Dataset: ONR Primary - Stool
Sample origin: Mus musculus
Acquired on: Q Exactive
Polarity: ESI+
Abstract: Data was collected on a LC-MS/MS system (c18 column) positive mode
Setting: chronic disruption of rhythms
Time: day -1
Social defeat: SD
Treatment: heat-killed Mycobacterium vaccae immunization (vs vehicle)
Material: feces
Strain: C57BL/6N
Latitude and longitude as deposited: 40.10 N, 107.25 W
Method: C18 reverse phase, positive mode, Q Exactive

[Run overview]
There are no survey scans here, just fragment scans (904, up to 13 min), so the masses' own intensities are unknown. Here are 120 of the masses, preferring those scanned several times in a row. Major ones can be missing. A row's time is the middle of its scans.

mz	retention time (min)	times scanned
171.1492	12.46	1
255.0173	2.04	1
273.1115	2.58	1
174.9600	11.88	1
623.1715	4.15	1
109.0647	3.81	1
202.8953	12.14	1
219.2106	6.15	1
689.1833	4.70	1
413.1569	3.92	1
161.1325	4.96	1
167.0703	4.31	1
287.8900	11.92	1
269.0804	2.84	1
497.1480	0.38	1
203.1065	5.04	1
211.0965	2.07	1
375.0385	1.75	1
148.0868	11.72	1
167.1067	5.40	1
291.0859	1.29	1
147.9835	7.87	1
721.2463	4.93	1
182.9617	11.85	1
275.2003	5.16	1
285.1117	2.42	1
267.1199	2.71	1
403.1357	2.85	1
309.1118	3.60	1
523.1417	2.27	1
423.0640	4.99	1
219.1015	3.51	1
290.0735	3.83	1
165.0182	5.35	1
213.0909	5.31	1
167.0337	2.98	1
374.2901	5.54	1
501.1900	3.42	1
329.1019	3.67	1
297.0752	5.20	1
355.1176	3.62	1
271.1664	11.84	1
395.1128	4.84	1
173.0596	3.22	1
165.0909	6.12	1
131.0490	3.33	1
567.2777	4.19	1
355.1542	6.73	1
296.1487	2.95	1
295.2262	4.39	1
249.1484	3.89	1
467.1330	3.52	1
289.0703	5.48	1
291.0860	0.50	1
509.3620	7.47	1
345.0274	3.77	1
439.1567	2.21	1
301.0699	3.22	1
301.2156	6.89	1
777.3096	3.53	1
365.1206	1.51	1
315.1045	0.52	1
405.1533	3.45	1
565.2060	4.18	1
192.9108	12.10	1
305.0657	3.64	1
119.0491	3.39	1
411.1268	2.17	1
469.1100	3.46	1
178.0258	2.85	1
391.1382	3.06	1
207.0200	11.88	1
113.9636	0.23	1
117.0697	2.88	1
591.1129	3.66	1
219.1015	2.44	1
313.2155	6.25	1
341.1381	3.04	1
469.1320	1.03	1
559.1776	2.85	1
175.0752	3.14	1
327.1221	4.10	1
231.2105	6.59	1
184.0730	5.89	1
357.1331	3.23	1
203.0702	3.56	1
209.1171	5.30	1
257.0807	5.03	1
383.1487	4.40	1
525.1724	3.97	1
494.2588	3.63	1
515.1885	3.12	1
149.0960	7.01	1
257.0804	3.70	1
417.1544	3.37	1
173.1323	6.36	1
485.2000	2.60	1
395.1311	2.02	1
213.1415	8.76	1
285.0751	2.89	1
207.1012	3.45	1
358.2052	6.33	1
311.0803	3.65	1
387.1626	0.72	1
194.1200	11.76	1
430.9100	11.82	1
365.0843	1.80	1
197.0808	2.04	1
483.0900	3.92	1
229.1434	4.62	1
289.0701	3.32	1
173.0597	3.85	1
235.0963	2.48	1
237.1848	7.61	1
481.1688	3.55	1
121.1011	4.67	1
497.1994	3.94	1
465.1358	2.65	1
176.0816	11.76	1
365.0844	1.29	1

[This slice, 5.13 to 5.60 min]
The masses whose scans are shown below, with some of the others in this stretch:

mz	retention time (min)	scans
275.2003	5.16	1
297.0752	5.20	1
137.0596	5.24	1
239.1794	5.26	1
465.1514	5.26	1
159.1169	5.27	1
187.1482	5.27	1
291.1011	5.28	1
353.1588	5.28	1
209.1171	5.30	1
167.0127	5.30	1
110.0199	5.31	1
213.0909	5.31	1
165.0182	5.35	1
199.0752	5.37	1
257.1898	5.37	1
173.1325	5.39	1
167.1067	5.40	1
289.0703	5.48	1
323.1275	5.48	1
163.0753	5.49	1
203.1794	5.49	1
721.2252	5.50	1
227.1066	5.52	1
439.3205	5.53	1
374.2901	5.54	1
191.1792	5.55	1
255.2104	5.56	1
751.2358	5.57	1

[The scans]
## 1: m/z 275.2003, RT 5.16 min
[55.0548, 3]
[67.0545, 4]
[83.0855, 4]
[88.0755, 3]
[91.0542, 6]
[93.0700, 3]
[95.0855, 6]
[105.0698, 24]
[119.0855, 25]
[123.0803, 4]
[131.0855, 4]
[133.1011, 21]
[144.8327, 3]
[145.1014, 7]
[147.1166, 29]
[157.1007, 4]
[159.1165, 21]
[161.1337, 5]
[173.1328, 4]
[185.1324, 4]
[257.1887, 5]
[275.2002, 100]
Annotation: The ion is C18H27O2+. Likely class: Fatty Acyls.
Peak assignments:
- 55.0548 C4H7+
- 67.0545 C5H7+
- 83.0855 C6H11+
- 91.0542 C7H7+
- 93.0700 C7H9+
- 95.0855 C7H11+
- 105.0698 C8H9+
- 119.0855 C9H11+
- 123.0803 C8H11O+
- 131.0855 C10H11+
- 133.1011 C10H13+
- 145.1014 C11H13+
- 147.1166 C11H15+
- 157.1007 C12H13+
- 159.1165 C12H15+
- 173.1328 C13H17+
- 185.1324 C14H17+ loss of C4H10O2
- 275.2002 precursor

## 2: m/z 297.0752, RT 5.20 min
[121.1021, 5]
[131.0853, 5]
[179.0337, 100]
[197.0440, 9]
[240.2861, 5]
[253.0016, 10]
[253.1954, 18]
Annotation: Best ion formula, uncertain: C17H13O5+.
Peak assignments:
- 179.0337 C9H7O4+
- 197.0440 C9H9O5+

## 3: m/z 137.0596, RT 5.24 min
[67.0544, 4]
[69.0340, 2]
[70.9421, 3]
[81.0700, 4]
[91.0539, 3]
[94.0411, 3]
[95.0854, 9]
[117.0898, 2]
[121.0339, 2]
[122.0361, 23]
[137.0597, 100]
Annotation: C8H9O2+; most likely C8H8O2 as [M+H]+. No structure assigned.
Candidates for C8H8O2 [M+H]+, with the chance of each:
- 4,5-dimethyl-7-oxabicyclo[4.1.0]hepta-1(6),2,4-trien-3-ol, Cc1c(O)cc2c(c1C)O2 0.09
- 2,4-dimethyl-7-oxabicyclo[4.1.0]hepta-1(6),2,4-trien-3-ol, Cc1cc2c(c(C)c1O)O2 0.07
- 2,5-dimethyl-7-oxabicyclo[4.1.0]hepta-1(6),2,4-trien-3-ol, Cc1cc(O)c(C)c2c1O2 0.05
- 4,7-dimethyl-6-oxabicyclo[3.1.1]hepta-1,3,5(7)-trien-2-ol, Cc1cc(O)c2c(C)c1O2 0.04
- something else 0.75
Peak assignments:
- 67.0544 C5H7+ loss of C3H2O2
- 69.0340 C4H5O+ loss of C4H4O
- 81.0700 C6H9+ loss of C2O2
- 91.0539 C7H7+ loss of CH2O2
- 94.0411 C6H6O+•
- 122.0361 C7H6O2+•
- 137.0597 precursor

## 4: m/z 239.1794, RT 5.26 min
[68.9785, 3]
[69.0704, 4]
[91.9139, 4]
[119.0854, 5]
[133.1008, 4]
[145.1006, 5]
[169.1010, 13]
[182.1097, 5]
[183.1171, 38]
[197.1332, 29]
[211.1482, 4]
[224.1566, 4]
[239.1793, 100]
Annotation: The ion is C18H23+.
Peak assignments:
- 69.0704 C5H9+
- 119.0854 C9H11+
- 133.1008 C10H13+
- 145.1006 C11H13+ loss of C7H10
- 169.1010 C13H13+ loss of C5H10
- 182.1097 C14H14+•
- 183.1171 C14H15+ loss of C4H8
- 197.1332 C15H17+ loss of C3H6
- 211.1482 C16H19+ loss of C2H4
- 224.1566 C17H20+•
- 239.1793 precursor

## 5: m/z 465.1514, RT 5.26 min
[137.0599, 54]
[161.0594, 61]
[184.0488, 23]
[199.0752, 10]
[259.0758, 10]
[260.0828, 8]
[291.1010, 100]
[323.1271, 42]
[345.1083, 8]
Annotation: [M+Na]+ of C24H26O8; best candidate, uncertain: Dimeric coniferyl acetate, COc1cc(C2Oc3c(OC)cc(C=CCOC(C)=O)cc3C2COC(C)=O)ccc1O.
Candidates for C24H26O8 [M+Na]+, with the chance of each:
- Dimeric coniferyl acetate, COc1cc(C2Oc3c(OC)cc(C=CCOC(C)=O)cc3C2COC(C)=O)ccc1O 0.64
- something else 0.36
Peak assignments:
- 137.0599 C8H9O2+
- 161.0594 C10H9O2+
- 184.0488 C10H9NaO2+•
- 199.0752 C13H11O2+
- 259.0758 C18H11O2+
- 291.1010 C19H15O3+
- 323.1271 C20H19O4+

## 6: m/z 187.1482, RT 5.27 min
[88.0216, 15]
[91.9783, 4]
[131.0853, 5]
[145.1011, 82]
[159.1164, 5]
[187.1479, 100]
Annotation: The ion is C14H19+.
Peak assignments:
- 131.0853 C10H11+ loss of C4H8
- 145.1011 C11H13+ loss of C3H6
- 159.1164 C12H15+ loss of C2H4
- 187.1479 precursor

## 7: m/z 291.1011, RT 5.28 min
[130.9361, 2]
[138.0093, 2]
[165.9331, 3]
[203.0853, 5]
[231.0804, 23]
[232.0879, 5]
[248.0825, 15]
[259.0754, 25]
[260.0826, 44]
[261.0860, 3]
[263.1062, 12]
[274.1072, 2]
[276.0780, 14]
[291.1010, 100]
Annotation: The ion is C19H15O3+.
Peak assignments:
- 203.0853 C16H11+ loss of C3H4O3
- 231.0804 C17H11O+ loss of C2H4O2
- 232.0879 C17H12O+•
- 248.0825 C17H12O2+•
- 259.0754 C18H11O2+ loss of CH4O
- 260.0826 C18H12O2+•
- 263.1062 C18H15O2+ loss of CO
- 276.0780 C18H12O3+•
- 291.1010 precursor

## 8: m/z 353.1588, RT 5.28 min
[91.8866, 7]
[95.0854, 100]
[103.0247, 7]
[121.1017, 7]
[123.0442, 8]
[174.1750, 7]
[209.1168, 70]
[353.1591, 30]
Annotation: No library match. Formula candidates: C18H25O7+, score 0.86. The first would be C18H24O7 as [M+H]+. Under C18H25O7+: peaks explained: 209.1168 C12H17O3+, 123.0442 C7H7O2+, 121.1017 C9H13+, 95.0854 C7H11+.

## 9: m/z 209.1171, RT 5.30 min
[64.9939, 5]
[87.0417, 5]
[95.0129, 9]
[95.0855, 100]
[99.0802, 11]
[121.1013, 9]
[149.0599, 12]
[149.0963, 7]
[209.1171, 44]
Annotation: The ion is C12H17O3+.
Peak assignments:
- 95.0129 C5H3O2+
- 95.0855 C7H11+
- 99.0802 C6H11O+
- 121.1013 C9H13+ loss of C3H4O3
- 149.0599 C9H9O2+ loss of C3H8O
- 149.0963 C10H13O+ loss of C2H4O2
- 209.1171 precursor

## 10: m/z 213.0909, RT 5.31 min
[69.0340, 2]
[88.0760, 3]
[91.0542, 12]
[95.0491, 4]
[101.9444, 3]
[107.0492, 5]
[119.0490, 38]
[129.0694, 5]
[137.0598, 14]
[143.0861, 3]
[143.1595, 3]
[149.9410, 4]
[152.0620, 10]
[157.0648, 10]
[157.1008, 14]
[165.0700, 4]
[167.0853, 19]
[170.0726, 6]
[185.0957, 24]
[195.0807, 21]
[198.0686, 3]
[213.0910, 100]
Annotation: The ion is C14H13O2+.
Peak assignments:
- 69.0340 C4H5O+
- 91.0542 C7H7+
- 95.0491 C6H7O+
- 107.0492 C7H7O+
- 119.0490 C8H7O+ loss of C6H6O
- 129.0694 C10H9+ loss of C4H4O2
- 137.0598 C8H9O2+ loss of C6H4
- 143.0861 C11H11+ loss of C3H2O2
- 152.0620 C12H8+•
- 157.0648 C11H9O+ loss of C3H4O
- 157.1008 C12H13+ loss of C2O2
- 165.0700 C13H9+ loss of CH4O2
- 167.0853 C13H11+ loss of CH2O2
- 170.0726 C12H10O+•
- 185.0957 C13H13O+ loss of CO
- 195.0807 C14H11O+ loss of H2O
- 213.0910 precursor

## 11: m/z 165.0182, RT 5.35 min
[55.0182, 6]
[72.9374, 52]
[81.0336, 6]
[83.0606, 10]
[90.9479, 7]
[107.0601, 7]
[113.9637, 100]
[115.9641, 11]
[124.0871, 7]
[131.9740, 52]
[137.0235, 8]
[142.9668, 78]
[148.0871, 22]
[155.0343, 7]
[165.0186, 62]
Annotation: Reads as inorganic or metal-containing ion.

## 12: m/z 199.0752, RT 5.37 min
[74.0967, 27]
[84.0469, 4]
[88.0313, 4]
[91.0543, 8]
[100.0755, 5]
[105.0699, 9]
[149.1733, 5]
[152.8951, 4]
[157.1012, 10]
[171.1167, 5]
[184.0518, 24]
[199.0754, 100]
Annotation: The ion is C13H11O2+. May be an in-source fragment.

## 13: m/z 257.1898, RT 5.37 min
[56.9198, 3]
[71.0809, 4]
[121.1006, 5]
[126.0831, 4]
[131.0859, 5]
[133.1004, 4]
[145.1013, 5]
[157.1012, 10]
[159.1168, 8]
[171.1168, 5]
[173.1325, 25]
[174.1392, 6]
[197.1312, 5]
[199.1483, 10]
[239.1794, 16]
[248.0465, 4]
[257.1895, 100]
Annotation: The ion is C18H25O+.
Peak assignments:
- 121.1006 C9H13+
- 131.0859 C10H11+
- 133.1004 C10H13+
- 145.1013 C11H13+
- 157.1012 C12H13+
- 159.1168 C12H15+ loss of C6H10O
- 171.1168 C13H15+ loss of C5H10O
- 173.1325 C13H17+ loss of C5H8O
- 199.1483 C15H19+ loss of C3H6O
- 239.1794 C18H23+ loss of H2O
- 257.1895 precursor

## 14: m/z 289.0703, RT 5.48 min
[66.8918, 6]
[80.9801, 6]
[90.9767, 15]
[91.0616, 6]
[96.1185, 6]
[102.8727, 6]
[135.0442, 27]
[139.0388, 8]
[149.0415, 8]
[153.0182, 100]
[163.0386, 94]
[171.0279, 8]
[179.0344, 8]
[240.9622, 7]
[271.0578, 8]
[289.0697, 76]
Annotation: [M+H]+ of C15H12O6; probably Eriodictyol, O=C1CC(c2ccc(O)c(O)c2)Oc2cc(O)cc(O)c21 or a near isomer. Likely class: Linear 1,3-diarylpropanoids.
Candidates for C15H12O6 [M+H]+, with the chance of each:
- Eriodictyol, O=C1CC(c2ccc(O)c(O)c2)Oc2cc(O)cc(O)c21 0.23
- 2',3,4,4',6'-pentahydroxychalcone, O=C(C=Cc1ccc(O)c(O)c1)c1c(O)cc(O)cc1O 0.22
- something else 0.55
Peak assignments:
- 135.0442 C8H7O2+
- 139.0388 C7H7O3+
- 153.0182 C7H5O4+
- 163.0386 C9H7O3+
- 171.0279 C7H7O5+
- 179.0344 C9H7O4+
- 289.0697 precursor

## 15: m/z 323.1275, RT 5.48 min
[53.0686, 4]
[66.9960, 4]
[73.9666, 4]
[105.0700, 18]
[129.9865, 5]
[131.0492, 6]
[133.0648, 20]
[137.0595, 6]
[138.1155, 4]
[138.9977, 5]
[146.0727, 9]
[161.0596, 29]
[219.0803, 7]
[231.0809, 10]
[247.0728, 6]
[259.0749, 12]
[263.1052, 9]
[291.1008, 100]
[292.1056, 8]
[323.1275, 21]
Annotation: The ion is C20H19O4+.
Peak assignments:
- 105.0700 C8H9+
- 131.0492 C9H7O+
- 133.0648 C9H9O+
- 137.0595 C8H9O2+
- 161.0596 C10H9O2+
- 219.0803 C16H11O+
- 231.0809 C17H11O+ loss of C3H8O3
- 259.0749 C18H11O2+
- 291.1008 C19H15O3+ loss of CH4O
- 323.1275 precursor

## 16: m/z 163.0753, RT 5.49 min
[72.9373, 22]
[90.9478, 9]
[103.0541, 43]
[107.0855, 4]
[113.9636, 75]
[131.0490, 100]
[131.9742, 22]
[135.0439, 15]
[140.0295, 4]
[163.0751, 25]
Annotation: The ion is C10H11O2+.
Candidates for C10H12O3 [M+H-H2O]+, with the chance of each:
- Coniferyl alcohol, COc1cc(C=CCO)ccc1O 0.21
- something else 0.79
Peak assignments:
- 103.0541 C8H7+ loss of C2H4O2
- 107.0855 C8H11+ loss of C2O2
- 131.0490 C9H7O+ loss of CH4O
- 135.0439 C8H7O2+ loss of C2H4
- 163.0751 precursor

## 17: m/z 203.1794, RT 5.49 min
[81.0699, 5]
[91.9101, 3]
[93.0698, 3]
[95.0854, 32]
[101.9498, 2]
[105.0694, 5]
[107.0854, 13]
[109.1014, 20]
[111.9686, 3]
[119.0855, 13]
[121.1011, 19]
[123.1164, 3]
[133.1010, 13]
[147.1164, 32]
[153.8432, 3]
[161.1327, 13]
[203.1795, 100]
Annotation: The ion is C15H23+.
Peak assignments:
- 81.0699 C6H9+
- 93.0698 C7H9+
- 95.0854 C7H11+
- 105.0694 C8H9+ loss of C7H14
- 107.0854 C8H11+ loss of C7H12
- 109.1014 C8H13+ loss of C7H10
- 119.0855 C9H11+ loss of C6H12
- 121.1011 C9H13+ loss of C6H10
- 123.1164 C9H15+ loss of C6H8
- 133.1010 C10H13+ loss of C5H10
- 147.1164 C11H15+ loss of C4H8
- 161.1327 C12H17+ loss of C3H6
- 203.1795 precursor

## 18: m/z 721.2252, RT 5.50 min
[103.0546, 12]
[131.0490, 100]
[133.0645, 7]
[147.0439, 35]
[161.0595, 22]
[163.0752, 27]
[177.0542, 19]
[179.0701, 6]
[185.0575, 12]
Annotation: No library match. Formula candidates: C39H38NaO12+, score 0.56. The first would be C39H38O12 as [M+Na]+. Under C39H38NaO12+: fragments: 185.0575 C10H10NaO2+, 179.0701 C10H11O3+, 177.0542 C10H9O3+, 163.0752 C10H11O2+, 161.0595 C10H9O2+, 147.0439 C9H7O2+, 133.0645 C9H9O+, 131.0490 C9H7O+, 103.0546 C8H7+.

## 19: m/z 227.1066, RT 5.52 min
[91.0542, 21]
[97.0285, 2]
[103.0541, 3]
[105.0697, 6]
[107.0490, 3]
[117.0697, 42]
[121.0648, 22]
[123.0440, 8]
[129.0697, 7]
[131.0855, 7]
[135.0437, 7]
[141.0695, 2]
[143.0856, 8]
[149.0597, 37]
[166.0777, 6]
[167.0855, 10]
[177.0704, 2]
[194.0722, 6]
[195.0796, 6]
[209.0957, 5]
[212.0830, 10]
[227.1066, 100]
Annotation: The ion is C15H15O2+. Likely class: Stilbenes.
Peak assignments:
- 91.0542 C7H7+
- 97.0285 C5H5O2+
- 103.0541 C8H7+
- 105.0697 C8H9+
- 107.0490 C7H7O+
- 117.0697 C9H9+
- 121.0648 C8H9O+
- 123.0440 C7H7O2+
- 129.0697 C10H9+ loss of C5H6O2
- 131.0855 C10H11+ loss of C5H4O2
- 135.0437 C8H7O2+ loss of C7H8
- 141.0695 C11H9+ loss of C4H6O2
- 143.0856 C11H11+ loss of C4H4O2
- 149.0597 C9H9O2+ loss of C6H6
- 166.0777 C13H10+•
- 167.0855 C13H11+ loss of C2H4O2
- 177.0704 C14H9+
- 194.0722 C14H10O+•
- 195.0796 C14H11O+ loss of CH4O
- 209.0957 C15H13O+ loss of H2O
- 212.0830 C14H12O2+•
- 227.1066 precursor

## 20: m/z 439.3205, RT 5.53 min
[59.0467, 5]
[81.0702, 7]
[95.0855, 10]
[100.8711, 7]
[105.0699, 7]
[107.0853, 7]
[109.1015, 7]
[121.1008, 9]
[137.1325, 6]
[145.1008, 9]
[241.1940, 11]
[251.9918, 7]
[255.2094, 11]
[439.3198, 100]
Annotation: Best ion formula, uncertain: C29H43O3+.
Peak assignments:
- 81.0702 C6H9+
- 95.0855 C7H11+
- 105.0699 C8H9+
- 107.0853 C8H11+
- 109.1015 C8H13+
- 121.1008 C9H13+
- 137.1325 C10H17+
- 145.1008 C11H13+
- 439.3198 precursor

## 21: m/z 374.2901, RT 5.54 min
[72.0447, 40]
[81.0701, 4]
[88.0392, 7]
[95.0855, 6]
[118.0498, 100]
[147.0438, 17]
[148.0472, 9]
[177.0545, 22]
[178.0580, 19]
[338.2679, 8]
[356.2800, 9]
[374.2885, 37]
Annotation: C20H40NO5+; most likely C20H39NO5 as [M+H]+. No structure assigned.
Peak assignments:
- 72.0447 C3H6NO+
- 81.0701 C6H9+
- 88.0392 C3H6NO2+
- 95.0855 C7H11+
- 118.0498 C4H8NO3+
- 147.0438 C9H7O2+
- 338.2679 C20H36NO3+ loss of 2 H2O
- 356.2800 C20H38NO4+ loss of H2O
- 374.2885 precursor

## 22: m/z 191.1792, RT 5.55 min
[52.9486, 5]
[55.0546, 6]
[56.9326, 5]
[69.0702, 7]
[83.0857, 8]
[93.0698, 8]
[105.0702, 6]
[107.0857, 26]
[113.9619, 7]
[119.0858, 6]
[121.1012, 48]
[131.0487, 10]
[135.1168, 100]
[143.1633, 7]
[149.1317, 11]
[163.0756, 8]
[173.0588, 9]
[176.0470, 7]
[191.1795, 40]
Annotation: The ion is C14H23+.
Candidates for C14H24O [M+H-H2O]+, with the chance of each:
- CC(C)=CC1(O)C2(C)CCC(C2)C1(C)C 0.08
- 2-methyl-4-(2,6,6-trimethylcyclohexen-1-yl)but-3-en-2-ol, CC1=C(C=CC(C)(C)O)C(C)(C)CCC1 0.04
- 1,2,3,3,5,6-hexamethylbicyclo[2.2.2]oct-5-en-2-ol, CC1=C(C)C2(C)CCC1C(C)(C)C2(C)O 0.03
- something else 0.85
Peak assignments:
- 55.0546 C4H7+
- 69.0702 C5H9+
- 83.0857 C6H11+
- 93.0698 C7H9+ loss of C7H14
- 105.0702 C8H9+ loss of C6H14
- 107.0857 C8H11+ loss of C6H12
- 119.0858 C9H11+ loss of C5H12
- 121.1012 C9H13+ loss of C5H10
- 135.1168 C10H15+ loss of C4H8
- 149.1317 C11H17+ loss of C3H6
- 191.1795 precursor

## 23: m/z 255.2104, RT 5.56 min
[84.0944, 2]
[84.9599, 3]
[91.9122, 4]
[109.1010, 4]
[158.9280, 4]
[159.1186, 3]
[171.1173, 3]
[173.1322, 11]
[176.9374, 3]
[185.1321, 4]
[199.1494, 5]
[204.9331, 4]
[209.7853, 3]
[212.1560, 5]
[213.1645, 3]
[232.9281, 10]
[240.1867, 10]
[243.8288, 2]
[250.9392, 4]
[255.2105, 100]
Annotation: Best ion formula, uncertain: C19H27+.

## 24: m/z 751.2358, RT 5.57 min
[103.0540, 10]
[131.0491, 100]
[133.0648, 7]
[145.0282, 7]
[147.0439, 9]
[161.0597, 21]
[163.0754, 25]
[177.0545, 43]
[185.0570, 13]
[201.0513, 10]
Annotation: C40H40NaO13+; most likely C40H40O13 as [M+Na]+. No structure assigned.
Candidates for C40H40O13 [M+Na]+, with the chance of each:
- COc1cc(C=CC(=O)OCC=Cc2ccc(OC(COC(=O)C=Cc3ccc(O)c(OC)c3)C(O)c3ccc(O)c(OC)c3)c(OC)c2)ccc1O (in silico) 0.19
- something else 0.81
Peak assignments:
- 103.0540 C8H7+
- 131.0491 C9H7O+
- 133.0648 C9H9O+
- 145.0282 C9H5O2+
- 147.0439 C9H7O2+
- 161.0597 C10H9O2+
- 163.0754 C10H11O2+
- 177.0545 C10H9O3+
- 185.0570 C10H10NaO2+
- 201.0513 C10H10NaO3+

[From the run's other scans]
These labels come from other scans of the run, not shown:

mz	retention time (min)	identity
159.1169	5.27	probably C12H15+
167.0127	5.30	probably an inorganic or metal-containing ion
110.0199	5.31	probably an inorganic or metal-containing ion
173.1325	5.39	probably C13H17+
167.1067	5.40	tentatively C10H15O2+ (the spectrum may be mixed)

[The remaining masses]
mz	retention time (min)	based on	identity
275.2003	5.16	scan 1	C18H27O2+
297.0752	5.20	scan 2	tentatively C17H13O5+
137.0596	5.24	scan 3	probably C8H8O2 [M+H]+
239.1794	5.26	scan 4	C18H23+
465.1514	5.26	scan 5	tentatively Dimeric coniferyl acetate, C24H26O8 [M+Na]+
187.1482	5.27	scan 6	C14H19+
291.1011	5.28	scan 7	C19H15O3+
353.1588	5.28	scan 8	unknown
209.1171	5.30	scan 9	C12H17O3+
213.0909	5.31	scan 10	C14H13O2+
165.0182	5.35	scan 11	probably an inorganic or metal-containing ion
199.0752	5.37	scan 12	probably C13H11O2+
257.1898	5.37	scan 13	C18H25O+
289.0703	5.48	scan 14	likely Eriodictyol or an isomer, C15H12O6 [M+H]+
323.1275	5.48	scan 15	C20H19O4+
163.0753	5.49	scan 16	C10H11O2+
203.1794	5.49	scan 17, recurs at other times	C15H23+ (perhaps background, or a peak's tail)
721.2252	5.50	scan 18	unknown
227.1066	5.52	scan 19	C15H15O2+
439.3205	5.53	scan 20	tentatively C29H43O3+
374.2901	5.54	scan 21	probably C20H39NO5 [M+H]+
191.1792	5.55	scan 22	C14H23+
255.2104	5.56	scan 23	tentatively C19H27+
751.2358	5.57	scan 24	probably C40H40O13 [M+Na]+